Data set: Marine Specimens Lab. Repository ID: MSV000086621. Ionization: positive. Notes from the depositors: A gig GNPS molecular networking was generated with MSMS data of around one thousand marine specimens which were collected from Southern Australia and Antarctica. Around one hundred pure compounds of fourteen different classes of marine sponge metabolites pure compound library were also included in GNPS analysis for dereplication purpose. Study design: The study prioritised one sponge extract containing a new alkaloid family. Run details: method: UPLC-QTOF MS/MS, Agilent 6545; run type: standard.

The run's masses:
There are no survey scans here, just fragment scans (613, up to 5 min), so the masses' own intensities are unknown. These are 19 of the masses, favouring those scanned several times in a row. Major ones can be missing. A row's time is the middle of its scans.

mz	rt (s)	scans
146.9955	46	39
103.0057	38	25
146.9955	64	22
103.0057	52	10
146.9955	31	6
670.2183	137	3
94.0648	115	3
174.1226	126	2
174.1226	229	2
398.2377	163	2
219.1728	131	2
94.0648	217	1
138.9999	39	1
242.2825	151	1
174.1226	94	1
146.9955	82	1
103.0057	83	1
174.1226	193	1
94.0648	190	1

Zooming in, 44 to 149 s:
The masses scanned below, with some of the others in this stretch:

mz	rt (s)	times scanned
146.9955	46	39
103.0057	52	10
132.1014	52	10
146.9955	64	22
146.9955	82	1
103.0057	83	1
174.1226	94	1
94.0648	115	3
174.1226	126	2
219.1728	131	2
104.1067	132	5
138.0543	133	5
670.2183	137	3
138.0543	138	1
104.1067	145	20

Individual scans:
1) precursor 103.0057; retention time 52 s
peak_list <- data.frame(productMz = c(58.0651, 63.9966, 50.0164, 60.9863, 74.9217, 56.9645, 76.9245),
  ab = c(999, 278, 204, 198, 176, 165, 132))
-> Precursor loses C2H6O to 56.9645.

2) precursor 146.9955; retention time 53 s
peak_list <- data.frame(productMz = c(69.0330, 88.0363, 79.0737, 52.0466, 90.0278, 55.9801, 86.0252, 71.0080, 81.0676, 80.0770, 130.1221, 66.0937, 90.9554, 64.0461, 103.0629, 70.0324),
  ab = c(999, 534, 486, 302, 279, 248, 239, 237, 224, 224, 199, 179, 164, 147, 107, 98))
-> Best ion formula, uncertain: C4H4ClN2O2+. A better scan would help confirm this. Much of the strong signal is not assigned to this ion.

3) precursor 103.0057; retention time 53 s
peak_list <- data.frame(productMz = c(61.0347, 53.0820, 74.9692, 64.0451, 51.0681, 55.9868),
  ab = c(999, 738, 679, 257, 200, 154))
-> Reads as inorganic or metal-containing ion. A better scan would help confirm this. (p = 0.78)

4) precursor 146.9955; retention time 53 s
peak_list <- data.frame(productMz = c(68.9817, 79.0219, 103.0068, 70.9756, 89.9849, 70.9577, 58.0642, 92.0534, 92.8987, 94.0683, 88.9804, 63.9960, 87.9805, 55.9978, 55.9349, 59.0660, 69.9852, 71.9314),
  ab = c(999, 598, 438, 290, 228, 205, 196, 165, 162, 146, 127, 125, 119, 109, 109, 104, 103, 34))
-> Reads as inorganic or metal-containing ion. A better scan would help confirm this. (p = 0.78)

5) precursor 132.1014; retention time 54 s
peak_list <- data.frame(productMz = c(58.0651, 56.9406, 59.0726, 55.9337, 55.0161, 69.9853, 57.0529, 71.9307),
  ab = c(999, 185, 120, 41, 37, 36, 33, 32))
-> C6H14NO2+; most likely C6H13NO2 as [M+H]+. No structure assigned. (p = 0.71).
Peak formulas, by exact mass: 58.0651 C3H8N+ (C3H6O2 lost)

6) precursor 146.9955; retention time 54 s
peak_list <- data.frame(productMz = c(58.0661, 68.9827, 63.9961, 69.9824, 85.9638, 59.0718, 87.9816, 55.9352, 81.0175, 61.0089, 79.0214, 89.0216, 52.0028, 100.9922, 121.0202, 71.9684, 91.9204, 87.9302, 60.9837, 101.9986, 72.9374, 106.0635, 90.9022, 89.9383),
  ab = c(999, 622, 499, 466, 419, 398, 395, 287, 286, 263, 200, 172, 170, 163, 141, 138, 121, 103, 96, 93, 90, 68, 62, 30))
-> Reads as inorganic or metal-containing ion. A better scan would help confirm this. (p = 0.78)

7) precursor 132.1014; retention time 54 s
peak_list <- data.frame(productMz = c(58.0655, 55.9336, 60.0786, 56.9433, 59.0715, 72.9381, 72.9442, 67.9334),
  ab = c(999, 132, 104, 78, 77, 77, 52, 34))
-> C6H14NO2+; most likely C6H13NO2 as [M+H]+. No structure assigned. (p = 0.72). Likely class: Carboxylic acids and derivatives.
Peak formulas, by exact mass: 58.0655 C3H8N+ (C3H6O2 lost)

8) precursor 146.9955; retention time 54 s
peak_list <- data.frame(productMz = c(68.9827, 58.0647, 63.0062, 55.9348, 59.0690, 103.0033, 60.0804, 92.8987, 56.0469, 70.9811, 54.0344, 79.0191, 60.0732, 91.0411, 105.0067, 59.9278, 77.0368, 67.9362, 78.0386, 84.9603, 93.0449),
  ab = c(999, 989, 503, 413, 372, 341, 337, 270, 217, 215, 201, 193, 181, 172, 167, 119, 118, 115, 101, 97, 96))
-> Best ion formula, uncertain: C4H4ClN2O2+. A better scan would help confirm this. Much of the strong signal is not assigned to this ion.

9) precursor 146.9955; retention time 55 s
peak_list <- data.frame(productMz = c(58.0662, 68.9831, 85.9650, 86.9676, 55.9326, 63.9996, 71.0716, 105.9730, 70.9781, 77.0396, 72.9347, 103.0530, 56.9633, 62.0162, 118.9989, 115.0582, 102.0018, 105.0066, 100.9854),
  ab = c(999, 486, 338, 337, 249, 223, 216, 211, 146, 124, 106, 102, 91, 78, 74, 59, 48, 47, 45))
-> Best ion formula, uncertain: C4H4ClN2O2+. A better scan would help confirm this. Much of the strong signal is not assigned to this ion.

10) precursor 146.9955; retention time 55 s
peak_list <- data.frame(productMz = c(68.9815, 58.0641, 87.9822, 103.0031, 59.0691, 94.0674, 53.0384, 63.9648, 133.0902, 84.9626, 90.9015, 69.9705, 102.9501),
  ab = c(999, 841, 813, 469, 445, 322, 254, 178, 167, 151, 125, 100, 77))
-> Best ion formula, uncertain: C4H4ClN2O2+. A better scan would help confirm this. Much of the strong signal is not assigned to this ion.

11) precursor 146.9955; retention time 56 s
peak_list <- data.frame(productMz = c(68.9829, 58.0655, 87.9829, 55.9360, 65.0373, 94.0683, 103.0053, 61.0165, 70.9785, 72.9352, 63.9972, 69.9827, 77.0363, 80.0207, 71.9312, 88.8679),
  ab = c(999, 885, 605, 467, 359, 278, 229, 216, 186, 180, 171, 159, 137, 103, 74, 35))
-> Reads as inorganic or metal-containing ion. A better scan would help confirm this. (p = 0.76)

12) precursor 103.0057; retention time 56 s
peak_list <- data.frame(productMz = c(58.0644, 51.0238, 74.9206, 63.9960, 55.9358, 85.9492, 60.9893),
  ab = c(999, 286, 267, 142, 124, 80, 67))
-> No confident match or formula.

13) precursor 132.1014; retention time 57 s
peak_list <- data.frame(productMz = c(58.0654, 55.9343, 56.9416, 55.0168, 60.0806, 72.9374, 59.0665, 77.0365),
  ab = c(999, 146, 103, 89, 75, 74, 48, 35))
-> C6H14NO2+; most likely C6H13NO2 as [M+H]+. No structure assigned. (p = 0.72).
Peak formulas, by exact mass: 60.0806 C3H10N+ (C3H4O2 lost); 58.0654 C3H8N+ (C3H6O2 lost); 55.0168 C3H3O+

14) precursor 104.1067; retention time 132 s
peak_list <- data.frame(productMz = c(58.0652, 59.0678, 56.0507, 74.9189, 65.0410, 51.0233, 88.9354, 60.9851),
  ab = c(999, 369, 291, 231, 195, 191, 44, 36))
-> Composition C5H14NO+; not identified further. (p = 1.00). Likely class: Organonitrogen compounds.
Peak formulas, by exact mass: 58.0652 C3H8N+ (C2H6O lost); 56.0507 C3H6N+

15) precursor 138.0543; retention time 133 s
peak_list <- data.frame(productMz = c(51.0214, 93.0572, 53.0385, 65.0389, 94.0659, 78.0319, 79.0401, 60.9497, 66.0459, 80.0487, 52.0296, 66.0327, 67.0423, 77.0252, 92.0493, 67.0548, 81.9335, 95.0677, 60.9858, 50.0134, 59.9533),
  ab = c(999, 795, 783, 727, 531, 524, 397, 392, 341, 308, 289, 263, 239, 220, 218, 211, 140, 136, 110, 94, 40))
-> Composition C7H8NO2+; not identified further. (p = 1.00).
Peak formulas, by exact mass: 94.0659 C6H8N+ (CO2 lost); 92.0493 C6H6N+ (CH2O2 lost); 80.0487 C5H6N+ (C2H2O2 lost); 67.0548 C5H7+ (C2HNO2 lost); 66.0327 C4H4N+ (C3H4O2 lost); 65.0389 C5H5+ (C2H3NO2 lost); 53.0385 C4H5+ (C3H3NO2 lost); 51.0214 C4H3+ (C3H5NO2 lost)

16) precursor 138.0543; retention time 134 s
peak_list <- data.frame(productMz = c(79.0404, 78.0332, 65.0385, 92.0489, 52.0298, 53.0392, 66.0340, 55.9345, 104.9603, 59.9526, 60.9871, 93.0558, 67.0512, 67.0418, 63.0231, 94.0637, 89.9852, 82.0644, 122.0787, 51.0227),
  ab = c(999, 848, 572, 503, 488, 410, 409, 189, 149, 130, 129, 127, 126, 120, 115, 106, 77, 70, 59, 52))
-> Composition C7H8NO2+; not identified further. (p = 1.00). Likely class: Pyridines and derivatives.
Peak formulas, by exact mass: 94.0637 C6H8N+ (CO2 lost); 92.0489 C6H6N+ (CH2O2 lost); 82.0644 C5H8N+ (C2O2 lost); 78.0332 C5H4N+ (C2H4O2 lost); 66.0340 C4H4N+ (C3H4O2 lost); 65.0385 C5H5+ (C2H3NO2 lost); 63.0231 C5H3+ (C2H5NO2 lost); 53.0392 C4H5+ (C3H3NO2 lost); 51.0227 C4H3+ (C3H5NO2 lost)

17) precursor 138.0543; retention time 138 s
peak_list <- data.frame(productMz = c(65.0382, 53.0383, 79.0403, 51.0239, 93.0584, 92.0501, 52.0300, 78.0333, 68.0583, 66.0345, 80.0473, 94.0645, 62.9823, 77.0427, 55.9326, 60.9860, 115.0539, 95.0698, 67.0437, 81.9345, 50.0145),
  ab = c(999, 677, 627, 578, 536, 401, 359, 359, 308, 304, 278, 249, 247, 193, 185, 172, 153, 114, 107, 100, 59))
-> Composition C7H8NO2+; not identified further. (p = 1.00).
Peak formulas, by exact mass: 92.0501 C6H6N+ (CH2O2 lost); 78.0333 C5H4N+ (C2H4O2 lost); 66.0345 C4H4N+ (C3H4O2 lost); 65.0382 C5H5+ (C2H3NO2 lost); 53.0383 C4H5+ (C3H3NO2 lost); 51.0239 C4H3+ (C3H5NO2 lost)

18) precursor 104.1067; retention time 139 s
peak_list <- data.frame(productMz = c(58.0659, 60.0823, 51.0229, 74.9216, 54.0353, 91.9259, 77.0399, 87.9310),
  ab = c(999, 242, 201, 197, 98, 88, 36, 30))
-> Composition C5H14NO+; not identified further. (p = 1.00).
Peak formulas, by exact mass: 58.0659 C3H8N+ (C2H6O lost)

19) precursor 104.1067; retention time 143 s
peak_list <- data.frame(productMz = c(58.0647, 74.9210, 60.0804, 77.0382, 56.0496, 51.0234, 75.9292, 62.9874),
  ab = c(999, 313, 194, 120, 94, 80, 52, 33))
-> Composition C5H14NO+; not identified further. (p = 1.00).
Peak formulas, by exact mass: 60.0804 C3H10N+ (C2H4O lost); 58.0647 C3H8N+ (C2H6O lost); 56.0496 C3H6N+

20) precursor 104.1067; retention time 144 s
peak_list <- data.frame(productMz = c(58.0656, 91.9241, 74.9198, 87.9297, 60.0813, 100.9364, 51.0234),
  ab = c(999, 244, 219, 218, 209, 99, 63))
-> Composition C5H14NO+; not identified further. (p = 1.00).
Peak formulas, by exact mass: 60.0813 C3H10N+ (C2H4O lost); 58.0656 C3H8N+ (C2H6O lost)

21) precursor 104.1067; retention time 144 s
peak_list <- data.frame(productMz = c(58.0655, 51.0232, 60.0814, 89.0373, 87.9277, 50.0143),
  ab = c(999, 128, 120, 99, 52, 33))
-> Composition C5H14NO+; not identified further. (p = 1.00).
Peak formulas, by exact mass: 60.0814 C3H10N+ (C2H4O lost); 58.0655 C3H8N+ (C2H6O lost)

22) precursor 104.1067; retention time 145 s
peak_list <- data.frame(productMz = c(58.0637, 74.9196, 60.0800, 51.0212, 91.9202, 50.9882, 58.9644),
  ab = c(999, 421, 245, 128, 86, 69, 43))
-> Composition C5H14NO+; not identified further. (p = 1.00).
Peak formulas, by exact mass: 60.0800 C3H10N+ (C2H4O lost); 58.0637 C3H8N+ (C2H6O lost)

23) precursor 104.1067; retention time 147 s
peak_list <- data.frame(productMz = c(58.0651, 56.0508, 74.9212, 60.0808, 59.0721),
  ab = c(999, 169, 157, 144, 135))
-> Composition C5H14NO+; not identified further. (p = 1.00).
Peak formulas, by exact mass: 60.0808 C3H10N+ (C2H4O lost); 58.0651 C3H8N+ (C2H6O lost); 56.0508 C3H6N+

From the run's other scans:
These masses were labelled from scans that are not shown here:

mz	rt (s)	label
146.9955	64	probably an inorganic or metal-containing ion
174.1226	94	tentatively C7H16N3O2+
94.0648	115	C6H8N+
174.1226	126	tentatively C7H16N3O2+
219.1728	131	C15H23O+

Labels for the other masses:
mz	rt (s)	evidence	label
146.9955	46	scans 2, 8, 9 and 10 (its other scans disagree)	tentatively C4H4ClN2O2+ (the spectrum may be mixed)
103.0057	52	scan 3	probably an inorganic or metal-containing ion
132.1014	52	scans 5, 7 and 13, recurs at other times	probably C6H13NO2 [M+H]+ (perhaps background, or a peak's tail)
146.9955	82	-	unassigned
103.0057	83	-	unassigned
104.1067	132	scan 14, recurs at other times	C5H14NO+ (perhaps background, or a peak's tail)
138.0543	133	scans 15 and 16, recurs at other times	C7H8NO2+ (perhaps background, or a peak's tail)
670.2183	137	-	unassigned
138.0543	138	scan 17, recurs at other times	C7H8NO2+ (perhaps background, or a peak's tail)
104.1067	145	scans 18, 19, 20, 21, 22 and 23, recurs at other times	C5H14NO+ (perhaps background, or a peak's tail)